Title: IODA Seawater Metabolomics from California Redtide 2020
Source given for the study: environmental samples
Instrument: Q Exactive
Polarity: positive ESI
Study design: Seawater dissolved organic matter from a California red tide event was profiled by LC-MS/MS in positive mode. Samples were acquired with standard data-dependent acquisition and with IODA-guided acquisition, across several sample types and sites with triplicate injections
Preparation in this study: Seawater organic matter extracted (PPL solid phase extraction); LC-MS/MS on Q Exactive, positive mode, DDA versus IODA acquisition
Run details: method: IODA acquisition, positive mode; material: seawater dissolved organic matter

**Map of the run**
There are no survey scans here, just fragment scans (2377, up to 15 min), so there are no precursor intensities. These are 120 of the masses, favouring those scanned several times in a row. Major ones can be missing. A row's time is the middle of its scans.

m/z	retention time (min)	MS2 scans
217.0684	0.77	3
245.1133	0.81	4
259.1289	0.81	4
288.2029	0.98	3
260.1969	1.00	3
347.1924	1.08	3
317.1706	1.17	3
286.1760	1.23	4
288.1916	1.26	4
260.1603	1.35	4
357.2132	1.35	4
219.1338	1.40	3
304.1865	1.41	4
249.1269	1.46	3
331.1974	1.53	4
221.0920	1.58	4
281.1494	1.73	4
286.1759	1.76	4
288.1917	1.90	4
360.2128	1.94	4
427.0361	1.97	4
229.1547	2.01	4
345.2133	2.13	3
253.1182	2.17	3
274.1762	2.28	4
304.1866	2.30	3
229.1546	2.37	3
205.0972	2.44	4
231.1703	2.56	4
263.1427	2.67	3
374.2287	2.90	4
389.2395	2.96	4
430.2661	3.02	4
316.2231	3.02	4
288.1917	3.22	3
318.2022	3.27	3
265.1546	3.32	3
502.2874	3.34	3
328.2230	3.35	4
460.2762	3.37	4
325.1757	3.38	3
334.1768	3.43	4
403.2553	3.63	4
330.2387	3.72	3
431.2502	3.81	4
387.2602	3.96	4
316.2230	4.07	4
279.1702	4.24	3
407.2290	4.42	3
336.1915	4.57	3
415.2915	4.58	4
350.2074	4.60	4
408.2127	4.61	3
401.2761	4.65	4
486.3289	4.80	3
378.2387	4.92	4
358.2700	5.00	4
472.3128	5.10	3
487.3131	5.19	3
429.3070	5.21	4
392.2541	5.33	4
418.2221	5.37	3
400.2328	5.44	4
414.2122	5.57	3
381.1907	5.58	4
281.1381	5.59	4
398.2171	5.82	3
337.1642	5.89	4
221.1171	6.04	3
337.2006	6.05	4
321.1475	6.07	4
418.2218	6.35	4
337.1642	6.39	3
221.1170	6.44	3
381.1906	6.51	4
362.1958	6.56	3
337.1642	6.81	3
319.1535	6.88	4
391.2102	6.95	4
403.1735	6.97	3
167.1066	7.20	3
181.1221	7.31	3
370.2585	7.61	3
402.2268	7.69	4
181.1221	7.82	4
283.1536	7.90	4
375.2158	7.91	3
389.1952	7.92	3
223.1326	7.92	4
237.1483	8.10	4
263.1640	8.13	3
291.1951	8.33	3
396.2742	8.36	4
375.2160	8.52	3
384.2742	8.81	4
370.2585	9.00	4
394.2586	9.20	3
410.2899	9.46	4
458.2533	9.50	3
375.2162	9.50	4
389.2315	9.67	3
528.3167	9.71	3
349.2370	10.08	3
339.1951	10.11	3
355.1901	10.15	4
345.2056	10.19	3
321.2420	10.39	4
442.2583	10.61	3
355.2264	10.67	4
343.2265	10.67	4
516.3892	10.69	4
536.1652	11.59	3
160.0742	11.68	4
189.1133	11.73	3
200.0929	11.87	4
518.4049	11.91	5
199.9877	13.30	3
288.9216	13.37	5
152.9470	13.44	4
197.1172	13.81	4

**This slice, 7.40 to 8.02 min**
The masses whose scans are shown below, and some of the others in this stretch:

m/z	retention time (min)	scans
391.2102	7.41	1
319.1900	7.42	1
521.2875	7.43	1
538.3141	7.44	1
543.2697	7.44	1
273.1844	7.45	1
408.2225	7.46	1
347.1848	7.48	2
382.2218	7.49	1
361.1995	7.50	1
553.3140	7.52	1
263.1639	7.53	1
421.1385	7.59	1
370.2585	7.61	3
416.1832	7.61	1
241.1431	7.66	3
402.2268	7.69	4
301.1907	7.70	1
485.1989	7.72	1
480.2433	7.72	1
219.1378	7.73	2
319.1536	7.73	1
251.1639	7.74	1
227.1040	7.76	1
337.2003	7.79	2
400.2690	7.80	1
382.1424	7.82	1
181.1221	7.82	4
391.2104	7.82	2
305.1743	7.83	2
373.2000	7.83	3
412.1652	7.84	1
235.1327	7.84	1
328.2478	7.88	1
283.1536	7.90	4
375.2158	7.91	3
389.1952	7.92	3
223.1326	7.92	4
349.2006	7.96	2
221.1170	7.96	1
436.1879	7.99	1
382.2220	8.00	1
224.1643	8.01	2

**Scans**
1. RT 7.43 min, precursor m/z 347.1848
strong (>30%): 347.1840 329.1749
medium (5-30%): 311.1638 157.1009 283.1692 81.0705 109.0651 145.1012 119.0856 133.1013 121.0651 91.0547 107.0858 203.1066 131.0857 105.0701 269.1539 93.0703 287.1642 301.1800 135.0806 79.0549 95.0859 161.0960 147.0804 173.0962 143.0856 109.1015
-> Composition C20H27O5+; not identified further. Estimated probability 1.00.
Fragment ions:
- 79.0549 C6H7+
- 81.0705 C6H9+
- 91.0547 C7H7+
- 93.0703 C7H9+
- 95.0859 C7H11+
- 105.0701 C8H9+
- 107.0858 C8H11+
- 109.0651 C7H9O+
- 109.1015 C8H13+
- 119.0856 C9H11+
- 121.0651 C8H9O+
- 131.0857 C10H11+
- 135.0806 C9H11O+
- 143.0856 C11H11+
- 147.0804 C10H11O+
- 157.1009 C12H13+ loss of C8H14O5
- 161.0960 C11H13O+ loss of C9H14O4
- 173.0962 C12H13O+ loss of C8H14O4
- 203.1066 C13H15O2+ loss of C7H12O3
- 269.1539 C18H21O2+ loss of C2H6O3
- 283.1692 C19H23O2+ loss of CH2O2 + H2O
- 287.1642 C18H23O3+ loss of C2H4O2
- 301.1800 C19H25O3+ loss of CH2O2
- 311.1638 C20H23O3+ loss of 2 H2O
- 329.1749 C20H25O4+ loss of H2O
- 347.1840 precursor

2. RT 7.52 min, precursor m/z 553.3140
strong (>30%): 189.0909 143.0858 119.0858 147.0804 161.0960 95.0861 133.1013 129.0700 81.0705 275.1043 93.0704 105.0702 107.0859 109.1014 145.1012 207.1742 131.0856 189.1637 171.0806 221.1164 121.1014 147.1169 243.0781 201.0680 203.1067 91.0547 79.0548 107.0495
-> Small ions: 147.1169 C11H15+, 143.0858 C11H11+, 131.0856 C10H11+, 129.0700 C10H9+, 119.0858 C9H11+, 109.1014 C8H13+, 107.0859 C8H11+, 107.0495 C7H7O+, 105.0702 C8H9+, 95.0861 C7H11+, 93.0704 C7H9+, 91.0547 C7H7+, 81.0705 C6H9+, 79.0548 C6H7+. Possible markers: 91.0547 (benzyl or tropylium). Candidate ion formulas, none certain: C31H46NaO7+ 0.10. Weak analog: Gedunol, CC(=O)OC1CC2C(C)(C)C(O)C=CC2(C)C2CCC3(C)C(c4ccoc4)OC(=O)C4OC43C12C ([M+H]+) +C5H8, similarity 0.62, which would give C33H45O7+.

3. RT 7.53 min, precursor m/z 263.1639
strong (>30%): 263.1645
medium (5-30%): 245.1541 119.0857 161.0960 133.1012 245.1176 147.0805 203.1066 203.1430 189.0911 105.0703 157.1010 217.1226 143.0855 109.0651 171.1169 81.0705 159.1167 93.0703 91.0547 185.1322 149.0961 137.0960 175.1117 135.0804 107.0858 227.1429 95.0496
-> Composition C16H23O3+; not identified further. Estimated probability 1.00.
Fragment ions:
- 81.0705 C6H9+ loss of C10H14O3
- 91.0547 C7H7+ loss of C9H16O3
- 93.0703 C7H9+ loss of C9H14O3
- 95.0496 C6H7O+ loss of C10H16O2
- 105.0703 C8H9+ loss of C8H14O3
- 107.0858 C8H11+ loss of C8H12O3
- 109.0651 C7H9O+ loss of C9H14O2
- 119.0857 C9H11+ loss of C7H12O3
- 135.0804 C9H11O+ loss of C7H12O2
- 137.0960 C9H13O+ loss of C7H10O2
- 143.0855 C11H11+ loss of C5H12O3
- 147.0805 C10H11O+ loss of C6H12O2
- 149.0961 C10H13O+ loss of C6H10O2
- 157.1010 C12H13+ loss of C4H10O3
- 159.1167 C12H15+ loss of C4H8O3
- 161.0960 C11H13O+ loss of C5H10O2
- 171.1169 C13H15+ loss of C3H8O3
- 175.1117 C12H15O+ loss of C4H8O2
- 185.1322 C14H17+ loss of C2H6O3
- 189.0911 C12H13O2+ loss of C4H10O
- 203.1066 C13H15O2+ loss of C3H8O
- 203.1430 C14H19O+ loss of C2H4O2
- 217.1226 C14H17O2+ loss of C2H6O
- 227.1429 C16H19O+ loss of 2 H2O
- 245.1541 C16H21O2+ loss of H2O
- 263.1645 precursor

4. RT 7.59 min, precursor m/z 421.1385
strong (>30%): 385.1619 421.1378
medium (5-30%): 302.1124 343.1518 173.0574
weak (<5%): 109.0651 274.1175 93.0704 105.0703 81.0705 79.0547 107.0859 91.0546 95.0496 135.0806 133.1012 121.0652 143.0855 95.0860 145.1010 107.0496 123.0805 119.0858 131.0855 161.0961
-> C20H27ClNaO6+; most likely C20H27ClO6 as [M+Na]+. No structure assigned. Estimated probability 0.83.
Fragment ions:
- 109.0651 C7H9O+
- 173.0574 C9H10NaO2+
- 302.1124 C15H19NaO5+•
- 343.1518 C18H24NaO5+ loss of C2H3ClO
- 385.1619 C20H26NaO6+ loss of HCl
- 421.1378 precursor
Chance of each structure for C20H27ClO6 [M+Na]+:
- CC(C)C1(O)C(Cl)C2OC23C2(C)CCC4=C(COC4=O)C2CCC3(O)C1O: 0.20
- CC(C)C1C(Cl)C2OC23C2(C)CC(O)C4C(=O)OCC4C2CC2OC23C1O: 0.17
- CC(C)C1C(Cl)C2OC23C2(C)CC(O)C4=C(COC4=O)C2CCC3(O)C1O: 0.10
- C=C1CCC(O)C2(C)C=CC(=O)C(C)C2C(O)C2(O)C(C)C(=O)OC2C1Cl: 0.06
- not listed: 0.47

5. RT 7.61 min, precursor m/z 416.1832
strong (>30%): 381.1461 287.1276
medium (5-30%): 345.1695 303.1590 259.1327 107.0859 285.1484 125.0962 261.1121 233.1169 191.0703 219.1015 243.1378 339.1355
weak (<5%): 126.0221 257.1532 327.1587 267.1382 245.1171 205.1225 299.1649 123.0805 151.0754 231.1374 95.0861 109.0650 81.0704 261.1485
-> Comes out with scan 4, and together they fit one molecule, C20H27ClO6, as [M+Na]+ there and [M+NH4]+ here. So this ion is probably C20H31ClNO6+.
Fragment ions:
- 107.0859 C8H11+
- 125.0962 C8H13O+
- 191.0703 C11H11O3+
- 219.1015 C13H15O3+ loss of C7H16ClNO3
- 233.1169 C14H17O3+ loss of C6H14ClNO3
- 257.1532 C17H21O2+
- 285.1484 C18H21O3+
- 287.1276 C17H19O4+
- 303.1590 C18H23O4+
- 339.1355 C18H24ClO4+ loss of C2H7NO2
- 345.1695 C17H28ClNO4+•
- 381.1461 C20H26ClO5+ loss of H2O + NH3

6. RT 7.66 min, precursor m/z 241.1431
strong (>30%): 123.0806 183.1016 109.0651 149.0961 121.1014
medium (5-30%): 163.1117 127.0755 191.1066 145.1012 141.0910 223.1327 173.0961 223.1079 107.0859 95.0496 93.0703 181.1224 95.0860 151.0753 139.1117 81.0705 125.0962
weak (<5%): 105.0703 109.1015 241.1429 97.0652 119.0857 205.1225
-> Composition C13H21O4+; not identified further. Estimated probability 1.00.
Fragment ions:
- 81.0705 C6H9+ loss of C7H12O4
- 93.0703 C7H9+ loss of C6H12O4
- 95.0496 C6H7O+ loss of C7H14O3
- 95.0860 C7H11+ loss of C6H10O4
- 97.0652 C6H9O+ loss of C7H12O3
- 105.0703 C8H9+ loss of C5H12O4
- 107.0859 C8H11+ loss of C5H10O4
- 109.0651 C7H9O+ loss of C6H12O3
- 109.1015 C8H13+ loss of C5H8O4
- 119.0857 C9H11+ loss of C4H10O4
- 123.0806 C8H11O+ loss of C5H10O3
- 125.0962 C8H13O+ loss of C5H8O3
- 127.0755 C7H11O2+ loss of C6H10O2
- 139.1117 C9H15O+ loss of C4H6O3
- 141.0910 C8H13O2+ loss of C5H8O2
- 149.0961 C10H13O+ loss of C3H8O3
- 151.0753 C9H11O2+ loss of C4H10O2
- 163.1117 C11H15O+ loss of C2H6O3
- 173.0961 C12H13O+
- 181.1224 C11H17O2+ loss of C2H4O2
- 183.1016 C10H15O3+ loss of C3H6O
- 191.1066 C12H15O2+
- 223.1327 C13H19O3+ loss of H2O
- 241.1429 precursor

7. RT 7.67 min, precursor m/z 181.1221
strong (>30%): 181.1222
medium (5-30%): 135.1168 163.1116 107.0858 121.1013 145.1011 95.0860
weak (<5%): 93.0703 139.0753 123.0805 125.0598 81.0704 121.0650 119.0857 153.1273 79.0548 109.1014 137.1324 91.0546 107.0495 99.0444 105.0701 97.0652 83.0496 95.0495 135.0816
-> Neutral formula C11H16O2 ([M+H]+); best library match Dihydroactinidiolide, SMILES C1CC(C)(C)C2=CC(=O)OC2(C)C1.
Fragment ions:
- 79.0548 C6H7+ loss of C5H10O2
- 81.0704 C6H9+ loss of C5H8O2
- 91.0546 C7H7+ loss of C4H10O2
- 93.0703 C7H9+ loss of C4H8O2
- 95.0860 C7H11+ loss of C4H6O2
- 97.0652 C6H9O+ loss of C5H8O
- 105.0701 C8H9+ loss of C3H8O2
- 107.0495 C7H7O+ loss of C4H10O
- 107.0858 C8H11+ loss of C3H6O2
- 109.1014 C8H13+ loss of C3H4O2
- 119.0857 C9H11+ loss of C2H6O2
- 121.0650 C8H9O+ loss of C3H8O
- 123.0805 C8H11O+ loss of C3H6O
- 125.0598 C7H9O2+ loss of C4H8
- 135.1168 C10H15+ loss of CH2O2
- 137.1324 C10H17+ loss of CO2
- 139.0753 C8H11O2+ loss of C3H6
- 153.1273 C10H17O+ loss of CO
- 163.1116 C11H15O+ loss of H2O
- 181.1222 precursor

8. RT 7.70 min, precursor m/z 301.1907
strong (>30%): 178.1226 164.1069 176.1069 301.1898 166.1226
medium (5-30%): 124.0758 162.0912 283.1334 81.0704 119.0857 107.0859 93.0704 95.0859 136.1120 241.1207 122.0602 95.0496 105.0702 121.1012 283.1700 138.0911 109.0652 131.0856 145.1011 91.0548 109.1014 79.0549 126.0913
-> Candidate ion formulas, none certain: C18H25N2O2+ 0.64. The first would be C18H24N2O2 as [M+H]+. If C18H25N2O2+: fragment formulas: 178.1226 C11H16NO+, 176.1069 C11H14NO+, 166.1226 C10H16NO+, 164.1069 C10H14NO+, 162.0912 C10H12NO+, 138.0911 C8H12NO+, 136.1120 C9H14N+, 131.0856 C10H11+, 126.0913 C7H12NO+, 124.0758 C7H10NO+, 122.0602 C7H8NO+, 119.0857 C9H11+, 109.1014 C8H13+, 109.0652 C7H9O+, 107.0859 C8H11+, 105.0702 C8H9+, 95.0859 C7H11+, 95.0496 C6H7O+, 93.0704 C7H9+, 91.0548 C7H7+, 81.0704 C6H9+, 79.0549 C6H7+.

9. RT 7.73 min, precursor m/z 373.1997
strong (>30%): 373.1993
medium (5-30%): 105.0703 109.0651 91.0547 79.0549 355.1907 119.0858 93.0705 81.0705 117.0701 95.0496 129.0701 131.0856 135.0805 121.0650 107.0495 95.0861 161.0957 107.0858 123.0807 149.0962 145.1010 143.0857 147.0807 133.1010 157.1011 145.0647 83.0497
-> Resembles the [M+H]+ spectrum of Canrenoic acid (CC12CCC(=O)C=C1C=CC1C2CCC2(C)C1CCC2(O)CCC(=O)O, m/z 359.2217); the precursor differs by +O -H2. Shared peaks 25, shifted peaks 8. That gives C22H28O5 ([M+H]+). The formula is firmer than the structure.
Fragment ions:
- 79.0549 C6H7+
- 81.0705 C6H9+
- 83.0497 C5H7O+
- 91.0547 C7H7+
- 93.0705 C7H9+
- 95.0496 C6H7O+
- 95.0861 C7H11+
- 105.0703 C8H9+
- 107.0495 C7H7O+
- 107.0858 C8H11+
- 109.0651 C7H9O+
- 117.0701 C9H9+
- 119.0858 C9H11+
- 121.0650 C8H9O+
- 123.0807 C8H11O+
- 129.0701 C10H9+
- 131.0856 C10H11+
- 135.0805 C9H11O+
- 143.0857 C11H11+
- 145.0647 C10H9O+
- 147.0807 C10H11O+
- 149.0962 C10H13O+
- 157.1011 C12H13+
- 161.0957 C11H13O+
- 373.1993 precursor

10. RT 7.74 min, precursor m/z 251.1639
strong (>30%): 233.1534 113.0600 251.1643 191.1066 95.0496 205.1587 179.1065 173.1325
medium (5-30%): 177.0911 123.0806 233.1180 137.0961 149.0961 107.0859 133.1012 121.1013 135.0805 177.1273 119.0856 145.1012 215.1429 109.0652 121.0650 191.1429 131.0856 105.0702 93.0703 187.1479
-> Composition C15H23O3+; not identified further. Estimated probability 1.00.
Fragment ions:
- 93.0703 C7H9+ loss of C8H14O3
- 95.0496 C6H7O+ loss of C9H16O2
- 105.0702 C8H9+ loss of C7H14O3
- 107.0859 C8H11+ loss of C7H12O3
- 109.0652 C7H9O+ loss of C8H14O2
- 113.0600 C6H9O2+ loss of C9H14O
- 119.0856 C9H11+ loss of C6H12O3
- 121.0650 C8H9O+ loss of C7H14O2
- 123.0806 C8H11O+ loss of C7H12O2
- 131.0856 C10H11+ loss of C5H12O3
- 135.0805 C9H11O+ loss of C6H12O2
- 137.0961 C9H13O+ loss of C6H10O2
- 149.0961 C10H13O+ loss of C5H10O2
- 173.1325 C13H17+ loss of C2H6O3
- 177.0911 C11H13O2+ loss of C4H10O
- 177.1273 C12H17O+ loss of C3H6O2
- 179.1065 C11H15O2+ loss of C4H8O
- 187.1479 C14H19+ loss of CH2O2 + H2O
- 191.1066 C12H15O2+ loss of C3H8O
- 191.1429 C13H19O+ loss of C2H4O2
- 205.1587 C14H21O+ loss of CH2O2
- 215.1429 C15H19O+ loss of 2 H2O
- 233.1534 C15H21O2+ loss of H2O
- 251.1643 precursor

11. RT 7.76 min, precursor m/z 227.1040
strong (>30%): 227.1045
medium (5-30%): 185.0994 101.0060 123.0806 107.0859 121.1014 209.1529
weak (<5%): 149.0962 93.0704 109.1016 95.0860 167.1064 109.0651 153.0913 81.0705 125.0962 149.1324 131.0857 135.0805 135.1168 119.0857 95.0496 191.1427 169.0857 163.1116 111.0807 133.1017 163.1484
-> Composition C13H16NaO2+; not identified further. This ion alone may not settle the call. Estimated probability 0.93.
Fragment ions:
- 81.0705 C6H9+ loss of C7H7NaO2
- 93.0704 C7H9+ loss of C6H7NaO2
- 95.0496 C6H7O+ loss of C7H9NaO
- 95.0860 C7H11+ loss of C6H5NaO2
- 107.0859 C8H11+ loss of C5H5NaO2
- 109.0651 C7H9O+ loss of C6H7NaO
- 109.1016 C8H13+ loss of C5H3NaO2
- 111.0807 C7H11O+ loss of C6H5NaO
- 119.0857 C9H11+ loss of C4H5NaO2
- 123.0806 C8H11O+ loss of C5H5NaO
- 125.0962 C8H13O+ loss of C5H3NaO
- 131.0857 C10H11+ loss of C3H5NaO2
- 135.0805 C9H11O+ loss of C4H5NaO
- 135.1168 C10H15+ loss of C3HNaO2
- 149.0962 C10H13O+ loss of C3H3NaO
- 153.0913 C9H13O2+ loss of C4H3Na
- 163.1116 C11H15O+ loss of C2HNaO
- 167.1064 C10H15O2+ loss of C3HNa
- 227.1045 precursor

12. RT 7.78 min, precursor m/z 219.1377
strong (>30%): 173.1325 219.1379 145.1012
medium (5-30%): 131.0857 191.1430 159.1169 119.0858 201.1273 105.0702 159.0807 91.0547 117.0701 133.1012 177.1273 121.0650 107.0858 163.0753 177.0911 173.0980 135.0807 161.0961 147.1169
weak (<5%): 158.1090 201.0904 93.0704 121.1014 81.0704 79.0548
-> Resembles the [M+H-H2O]+ spectrum of parthenolide (C=C1C(=O)OC2C1CCC(C)=CCCC1(C)OC21, m/z 231.1380); the precursor differs by -C. (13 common, 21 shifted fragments) Ion formula C14H19O2+. The link is tentative.
Fragment ions:
- 79.0548 C6H7+ loss of C8H12O2
- 81.0704 C6H9+ loss of C8H10O2
- 91.0547 C7H7+ loss of C7H12O2
- 93.0704 C7H9+ loss of C7H10O2
- 105.0702 C8H9+ loss of C6H10O2
- 107.0858 C8H11+ loss of C6H8O2
- 117.0701 C9H9+ loss of C5H10O2
- 119.0858 C9H11+ loss of C5H8O2
- 121.0650 C8H9O+ loss of C6H10O
- 131.0857 C10H11+ loss of C4H8O2
- 135.0807 C9H11O+ loss of C5H8O
- 147.1169 C11H15+ loss of C3H4O2
- 159.0807 C11H11O+ loss of C3H8O
- 159.1169 C12H15+ loss of C2H4O2
- 161.0961 C11H13O+ loss of C3H6O
- 163.0753 C10H11O2+ loss of C4H8
- 173.1325 C13H17+ loss of CH2O2
- 177.0911 C11H13O2+ loss of C3H6
- 177.1273 C12H17O+ loss of C2H2O
- 191.1430 C13H19O+ loss of CO
- 201.1273 C14H17O+ loss of H2O
- 219.1379 precursor

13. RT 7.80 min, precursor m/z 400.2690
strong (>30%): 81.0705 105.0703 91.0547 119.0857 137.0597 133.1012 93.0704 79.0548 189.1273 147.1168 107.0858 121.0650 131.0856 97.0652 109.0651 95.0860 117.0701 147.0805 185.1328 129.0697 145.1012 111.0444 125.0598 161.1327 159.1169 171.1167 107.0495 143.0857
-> C21H38NO6+; most likely C21H34O6 as [M+NH4]+. No structure assigned. Estimated probability 0.96.
Fragment ions:
- 79.0548 C6H7+
- 81.0705 C6H9+
- 91.0547 C7H7+
- 93.0704 C7H9+
- 95.0860 C7H11+
- 97.0652 C6H9O+
- 105.0703 C8H9+
- 107.0495 C7H7O+
- 107.0858 C8H11+
- 109.0651 C7H9O+
- 111.0444 C6H7O2+
- 117.0701 C9H9+
- 119.0857 C9H11+
- 121.0650 C8H9O+
- 125.0598 C7H9O2+
- 129.0697 C10H9+
- 131.0856 C10H11+
- 137.0597 C8H9O2+
- 143.0857 C11H11+
- 147.0805 C10H11O+
- 147.1168 C11H15+
- 159.1169 C12H15+
- 161.1327 C12H17+
- 171.1167 C13H15+
- 185.1328 C14H17+
- 189.1273 C13H17O+

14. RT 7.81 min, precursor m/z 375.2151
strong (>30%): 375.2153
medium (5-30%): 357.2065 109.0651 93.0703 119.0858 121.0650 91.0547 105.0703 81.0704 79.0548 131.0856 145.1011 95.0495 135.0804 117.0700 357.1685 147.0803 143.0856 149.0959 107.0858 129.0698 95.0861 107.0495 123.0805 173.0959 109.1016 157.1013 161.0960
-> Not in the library, but it fragments like Bufarenogin (CC12CCC(O)CC1CCC1C2C(=O)C(O)C2(C)C(c3ccc(=O)oc3)CCC12O) offset by -42.0106 = -C2H2O. (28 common, 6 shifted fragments) Formula C22H30O5, [M+H]+. The link is tentative.
Fragment ions:
- 79.0548 C6H7+
- 81.0704 C6H9+
- 91.0547 C7H7+
- 93.0703 C7H9+
- 95.0495 C6H7O+
- 95.0861 C7H11+
- 105.0703 C8H9+
- 107.0495 C7H7O+
- 107.0858 C8H11+
- 109.0651 C7H9O+
- 109.1016 C8H13+
- 117.0700 C9H9+
- 119.0858 C9H11+
- 121.0650 C8H9O+
- 129.0698 C10H9+
- 131.0856 C10H11+
- 135.0804 C9H11O+
- 143.0856 C11H11+
- 147.0803 C10H11O+
- 149.0959 C10H13O+
- 157.1013 C12H13+
- 161.0960 C11H13O+
- 173.0959 C12H13O+
- 357.2065 C22H29O4+ loss of H2O
- 375.2153 precursor

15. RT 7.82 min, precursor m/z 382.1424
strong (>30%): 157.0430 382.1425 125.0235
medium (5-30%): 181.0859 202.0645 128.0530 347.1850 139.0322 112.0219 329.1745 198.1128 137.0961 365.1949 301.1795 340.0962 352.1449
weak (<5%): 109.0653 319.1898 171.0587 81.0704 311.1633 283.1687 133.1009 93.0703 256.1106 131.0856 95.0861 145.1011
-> Tentatively CCCC(NC(=O)C1(C)CSC(C(C)=NO)=N1)c1cc(OC)cc(=O)o1 or a related isomer (C17H23N3O5S, [M+H]+). Estimated probability 0.52.
Fragment ions:
- 81.0704 C6H9+
- 109.0653 C7H9O+
- 112.0219 C5H6NS+
- 125.0235 C6H5O3+
- 128.0530 C6H10NS+
- 137.0961 C9H13O+
- 139.0322 C6H7N2S+
- 157.0430 C6H9N2OS+
- 171.0587 C7H11N2OS+
- 181.0859 C10H13O3+
- 198.1128 C10H16NO3+ loss of C7H8N2O2S
- 340.0962 C14H18N3O5S+ loss of C3H6
- 382.1425 precursor
Chance of each structure for C17H23N3O5S [M+H]+:
- CCCC(NC(=O)C1(C)CSC(C(C)=NO)=N1)c1cc(OC)cc(=O)o1: 0.37
- CCCC(NC(=O)C1CSC(C(C)=NOC)=N1)c1cc(OC)cc(=O)o1: 0.03
- not listed: 0.60

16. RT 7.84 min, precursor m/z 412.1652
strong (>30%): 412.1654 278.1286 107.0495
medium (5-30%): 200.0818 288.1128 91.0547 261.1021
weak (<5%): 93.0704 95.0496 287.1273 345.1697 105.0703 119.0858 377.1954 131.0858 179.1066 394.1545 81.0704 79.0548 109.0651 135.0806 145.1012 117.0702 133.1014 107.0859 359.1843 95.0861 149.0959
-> C25H21N3O3, [M+H]+: Coelenteramide or an isomer (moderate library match). O=C(Cc1ccc(O)cc1)Nc1ncc(-c2ccc(O)cc2)nc1Cc1ccccc1.
Fragment ions:
- 91.0547 C7H7+
- 107.0495 C7H7O+
- 200.0818 C11H10N3O+
- 261.1021 C17H13N2O+ loss of C8H9NO2
- 278.1286 C17H16N3O+ loss of C8H6O2
- 288.1128 C18H14N3O+ loss of C7H8O2
- 394.1545 C25H20N3O2+ loss of H2O
- 412.1654 precursor

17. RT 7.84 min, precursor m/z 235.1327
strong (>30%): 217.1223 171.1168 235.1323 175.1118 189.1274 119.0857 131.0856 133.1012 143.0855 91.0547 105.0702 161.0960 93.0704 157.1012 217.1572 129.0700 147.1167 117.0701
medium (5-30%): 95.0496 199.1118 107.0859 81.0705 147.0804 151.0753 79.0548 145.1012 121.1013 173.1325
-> Composition C14H19O3+; not identified further. Estimated probability 1.00.
Fragment ions:
- 79.0548 C6H7+ loss of C8H12O3
- 81.0705 C6H9+ loss of C8H10O3
- 91.0547 C7H7+ loss of C7H12O3
- 93.0704 C7H9+ loss of C7H10O3
- 95.0496 C6H7O+ loss of C8H12O2
- 105.0702 C8H9+ loss of C6H10O3
- 107.0859 C8H11+ loss of C6H8O3
- 117.0701 C9H9+ loss of C5H10O3
- 119.0857 C9H11+ loss of C5H8O3
- 129.0700 C10H9+ loss of C4H10O3
- 131.0856 C10H11+ loss of C4H8O3
- 143.0855 C11H11+ loss of C3H8O3
- 147.0804 C10H11O+ loss of C4H8O2
- 147.1167 C11H15+ loss of C3H4O3
- 151.0753 C9H11O2+ loss of C5H8O
- 157.1012 C12H13+ loss of C2H6O3
- 161.0960 C11H13O+ loss of C3H6O2
- 171.1168 C13H15+ loss of CH2O2 + H2O
- 173.1325 C13H17+ loss of CH2O3
- 175.1118 C12H15O+ loss of C2H4O2
- 189.1274 C13H17O+ loss of CH2O2
- 199.1118 C14H15O+ loss of 2 H2O
- 217.1223 C14H17O2+ loss of H2O
- 235.1323 precursor

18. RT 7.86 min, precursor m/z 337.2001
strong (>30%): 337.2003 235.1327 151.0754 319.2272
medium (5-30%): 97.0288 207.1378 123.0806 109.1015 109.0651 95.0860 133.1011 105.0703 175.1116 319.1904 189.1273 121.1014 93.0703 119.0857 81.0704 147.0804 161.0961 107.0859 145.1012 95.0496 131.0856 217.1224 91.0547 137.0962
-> Composition C19H29O5+; not identified further. Estimated probability 1.00.
Fragment ions:
- 81.0704 C6H9+
- 91.0547 C7H7+
- 93.0703 C7H9+
- 95.0496 C6H7O+
- 95.0860 C7H11+
- 97.0288 C5H5O2+
- 105.0703 C8H9+
- 107.0859 C8H11+
- 109.0651 C7H9O+
- 109.1015 C8H13+
- 119.0857 C9H11+
- 123.0806 C8H11O+
- 131.0856 C10H11+
- 137.0962 C9H13O+
- 147.0804 C10H11O+ loss of C9H18O4
- 151.0754 C9H11O2+ loss of C10H18O3
- 161.0961 C11H13O+ loss of C8H16O4
- 175.1116 C12H15O+ loss of C7H14O4
- 189.1273 C13H17O+ loss of C6H12O4
- 207.1378 C13H19O2+ loss of C6H10O3
- 217.1224 C14H17O2+ loss of C5H12O3
- 235.1327 C14H19O3+ loss of C5H10O2
- 319.1904 C19H27O4+ loss of H2O
- 337.2003 precursor

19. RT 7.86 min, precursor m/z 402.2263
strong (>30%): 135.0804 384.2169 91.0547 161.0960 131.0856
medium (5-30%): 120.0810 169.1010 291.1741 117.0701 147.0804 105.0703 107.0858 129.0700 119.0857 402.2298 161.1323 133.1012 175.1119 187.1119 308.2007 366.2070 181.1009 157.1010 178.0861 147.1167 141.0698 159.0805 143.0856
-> Composition C23H32NO5+; not identified further. Estimated probability 0.97.
Fragment ions:
- 91.0547 C7H7+
- 105.0703 C8H9+
- 107.0858 C8H11+
- 117.0701 C9H9+
- 119.0857 C9H11+
- 120.0810 C8H10N+
- 129.0700 C10H9+
- 131.0856 C10H11+
- 135.0804 C9H11O+
- 141.0698 C11H9+
- 143.0856 C11H11+
- 147.0804 C10H11O+
- 147.1167 C11H15+
- 157.1010 C12H13+
- 159.0805 C11H11O+
- 161.0960 C11H13O+
- 161.1323 C12H17+
- 169.1010 C13H13+
- 175.1119 C12H15O+
- 178.0861 C10H12NO2+
- 181.1009 C14H13+
- 187.1119 C13H15O+
- 291.1741 C21H23O+
- 308.2007 C21H26NO+ loss of C2H6O4
- 366.2070 C23H28NO3+ loss of 2 H2O
- 384.2169 C23H30NO4+ loss of H2O
- 402.2298 precursor

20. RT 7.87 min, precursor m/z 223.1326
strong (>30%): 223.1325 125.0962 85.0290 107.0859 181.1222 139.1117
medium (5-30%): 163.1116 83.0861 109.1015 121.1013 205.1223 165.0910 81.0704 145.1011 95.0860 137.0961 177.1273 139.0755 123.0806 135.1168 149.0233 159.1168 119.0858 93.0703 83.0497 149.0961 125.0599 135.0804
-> Composition C13H19O3+; not identified further. Estimated probability 1.00.
Fragment ions:
- 81.0704 C6H9+ loss of C7H10O3
- 83.0497 C5H7O+ loss of C8H12O2
- 83.0861 C6H11+ loss of C7H8O3
- 85.0290 C4H5O2+ loss of C9H14O
- 93.0703 C7H9+ loss of C6H10O3
- 95.0860 C7H11+ loss of C6H8O3
- 107.0859 C8H11+ loss of C5H8O3
- 109.1015 C8H13+ loss of C5H6O3
- 119.0858 C9H11+ loss of C4H8O3
- 123.0806 C8H11O+ loss of C5H8O2
- 125.0599 C7H9O2+ loss of C6H10O
- 125.0962 C8H13O+ loss of C5H6O2
- 135.0804 C9H11O+ loss of C4H8O2
- 135.1168 C10H15+ loss of C3H4O3
- 137.0961 C9H13O+ loss of C4H6O2
- 139.0755 C8H11O2+ loss of C5H8O
- 139.1117 C9H15O+ loss of C4H4O2
- 149.0961 C10H13O+ loss of C3H6O2
- 159.1168 C12H15+ loss of CH2O2 + H2O
- 163.1116 C11H15O+ loss of C2H4O2
- 165.0910 C10H13O2+ loss of C3H6O
- 177.1273 C12H17O+ loss of CH2O2
- 181.1222 C11H17O2+ loss of C2H2O
- 205.1223 C13H17O2+ loss of H2O
- 223.1325 precursor

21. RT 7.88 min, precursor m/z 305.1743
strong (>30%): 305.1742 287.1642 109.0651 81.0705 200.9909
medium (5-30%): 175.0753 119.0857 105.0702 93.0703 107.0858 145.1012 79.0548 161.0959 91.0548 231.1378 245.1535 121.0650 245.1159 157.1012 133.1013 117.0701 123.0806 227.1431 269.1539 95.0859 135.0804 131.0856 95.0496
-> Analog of parthenolide (C=C1C(=O)OC2C1CCC(C)=CCCC1(C)OC21); mass difference +56.0262, +C3H4O. 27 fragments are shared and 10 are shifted. So [M+H]+ of C18H24O4. Treat the relationship as a lead only.
Fragment ions:
- 79.0548 C6H7+
- 81.0705 C6H9+
- 91.0548 C7H7+
- 93.0703 C7H9+
- 95.0859 C7H11+
- 105.0702 C8H9+
- 107.0858 C8H11+ loss of C10H14O4
- 109.0651 C7H9O+ loss of C11H16O3
- 117.0701 C9H9+ loss of C9H16O4
- 119.0857 C9H11+ loss of C9H14O4
- 121.0650 C8H9O+ loss of C10H16O3
- 123.0806 C8H11O+ loss of C10H14O3
- 131.0856 C10H11+ loss of C8H14O4
- 135.0804 C9H11O+ loss of C9H14O3
- 157.1012 C12H13+ loss of C6H12O4
- 161.0959 C11H13O+ loss of C7H12O3
- 175.0753 C11H11O2+ loss of C7H14O2
- 227.1431 C16H19O+ loss of C2H6O3
- 231.1378 C15H19O2+ loss of C3H6O2
- 245.1535 C16H21O2+ loss of C2H4O2
- 269.1539 C18H21O2+ loss of 2 H2O
- 287.1642 C18H23O3+ loss of H2O
- 305.1742 precursor

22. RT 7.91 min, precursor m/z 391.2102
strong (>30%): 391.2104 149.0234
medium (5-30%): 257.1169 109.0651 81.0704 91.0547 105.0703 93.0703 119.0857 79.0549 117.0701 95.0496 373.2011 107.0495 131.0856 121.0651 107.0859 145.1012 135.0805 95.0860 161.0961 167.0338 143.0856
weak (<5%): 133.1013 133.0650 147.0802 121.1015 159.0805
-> Composition C22H31O6+; not identified further. A better scan would help confirm this. Estimated probability 0.93.
Fragment ions:
- 79.0549 C6H7+
- 81.0704 C6H9+
- 91.0547 C7H7+
- 93.0703 C7H9+
- 95.0496 C6H7O+
- 95.0860 C7H11+
- 105.0703 C8H9+
- 107.0495 C7H7O+
- 107.0859 C8H11+
- 109.0651 C7H9O+
- 117.0701 C9H9+
- 119.0857 C9H11+
- 121.0651 C8H9O+
- 131.0856 C10H11+
- 133.0650 C9H9O+
- 135.0805 C9H11O+
- 143.0856 C11H11+
- 147.0802 C10H11O+
- 149.0234 C8H5O3+
- 159.0805 C11H11O+
- 161.0961 C11H13O+
- 167.0338 C8H7O4+
- 257.1169 C16H17O3+ loss of C6H14O3
- 373.2011 C22H29O5+ loss of H2O
- 391.2104 precursor

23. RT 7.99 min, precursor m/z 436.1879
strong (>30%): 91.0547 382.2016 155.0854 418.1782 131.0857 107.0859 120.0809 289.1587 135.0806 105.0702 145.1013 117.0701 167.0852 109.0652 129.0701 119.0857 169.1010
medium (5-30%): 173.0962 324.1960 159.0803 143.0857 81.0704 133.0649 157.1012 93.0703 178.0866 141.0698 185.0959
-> Mass differences fit H2O to 418.1782. Small ions: 169.1010 C13H13+, 157.1012 C12H13+, 155.0854 C12H11+, 143.0857 C11H11+, 141.0698 C11H9+, 135.0806 C9H11O+, 131.0857 C10H11+, 129.0701 C10H9+, 120.0809 C8H10N+, 119.0857 C9H11+, 117.0701 C9H9+, 109.0652 C7H9O+, 107.0859 C8H11+, 105.0702 C8H9+, 93.0703 C7H9+, 91.0547 C7H7+, 81.0704 C6H9+. Possible markers: 120.0809 (phenylalanine immonium), 91.0547 (benzyl or tropylium). Candidate ion formulas, none certain: C23H31ClNO5+ 0.14.

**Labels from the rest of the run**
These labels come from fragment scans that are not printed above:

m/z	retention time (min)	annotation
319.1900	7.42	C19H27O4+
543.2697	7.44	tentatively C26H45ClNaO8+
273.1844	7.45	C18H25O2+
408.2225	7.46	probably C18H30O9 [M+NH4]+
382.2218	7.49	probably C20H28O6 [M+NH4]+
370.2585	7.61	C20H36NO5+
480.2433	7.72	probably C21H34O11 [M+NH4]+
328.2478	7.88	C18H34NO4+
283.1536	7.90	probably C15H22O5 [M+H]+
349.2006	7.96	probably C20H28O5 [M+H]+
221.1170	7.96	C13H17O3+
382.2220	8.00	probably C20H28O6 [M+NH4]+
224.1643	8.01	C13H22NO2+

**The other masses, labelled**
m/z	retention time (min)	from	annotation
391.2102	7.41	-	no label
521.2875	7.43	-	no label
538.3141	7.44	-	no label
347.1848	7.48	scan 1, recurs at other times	C20H27O5+ (perhaps background, or a peak's tail)
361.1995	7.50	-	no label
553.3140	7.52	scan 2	no label
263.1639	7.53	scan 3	C16H23O3+
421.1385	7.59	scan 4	probably C20H27ClO6 [M+Na]+
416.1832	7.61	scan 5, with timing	probably [M+NH4]+ of the molecule that gives 421.1385 (C20H27ClO6)
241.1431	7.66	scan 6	C13H21O4+
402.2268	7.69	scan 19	C23H32NO5+
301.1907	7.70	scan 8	no label
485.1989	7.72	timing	probably [M+Na]+ of the molecule that gives 480.2433 (C21H34O11)
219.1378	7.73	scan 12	C14H19O2+
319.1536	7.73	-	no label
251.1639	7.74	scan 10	C15H23O3+
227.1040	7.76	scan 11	probably C13H16NaO2+
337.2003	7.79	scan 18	C19H29O5+
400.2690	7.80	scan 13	probably C21H34O6 [M+NH4]+
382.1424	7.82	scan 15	tentatively CCCC(NC(=O)C1(C)CSC(C(C)=NO)=N1)c1cc(OC)cc(=O)o1 or an isomer, C17H23N3O5S [M+H]+
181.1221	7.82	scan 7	putatively Dihydroactinidiolide, C11H16O2 [M+H]+
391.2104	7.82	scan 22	probably C22H31O6+
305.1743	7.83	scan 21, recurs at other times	probably C18H24O4 [M+H]+ (perhaps background, or a peak's tail)
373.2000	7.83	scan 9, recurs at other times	probably C22H28O5 [M+H]+ (perhaps background, or a peak's tail)
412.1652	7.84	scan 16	tentatively Coelenteramide or an isomer, C25H21N3O3 [M+H]+
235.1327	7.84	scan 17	C14H19O3+
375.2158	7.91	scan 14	probably C22H30O5 [M+H]+
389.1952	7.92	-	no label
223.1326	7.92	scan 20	C13H19O3+
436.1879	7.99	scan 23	no label

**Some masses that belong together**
- At 7.59 min, 2 masses probably come from one molecule, C20H27ClO6: 421.1385 [M+Na]+ and 416.1832 [M+NH4]+.
- At 7.72 min, 2 masses probably come from one molecule, C21H34O11: 480.2433 [M+NH4]+ and 485.1989 [M+Na]+.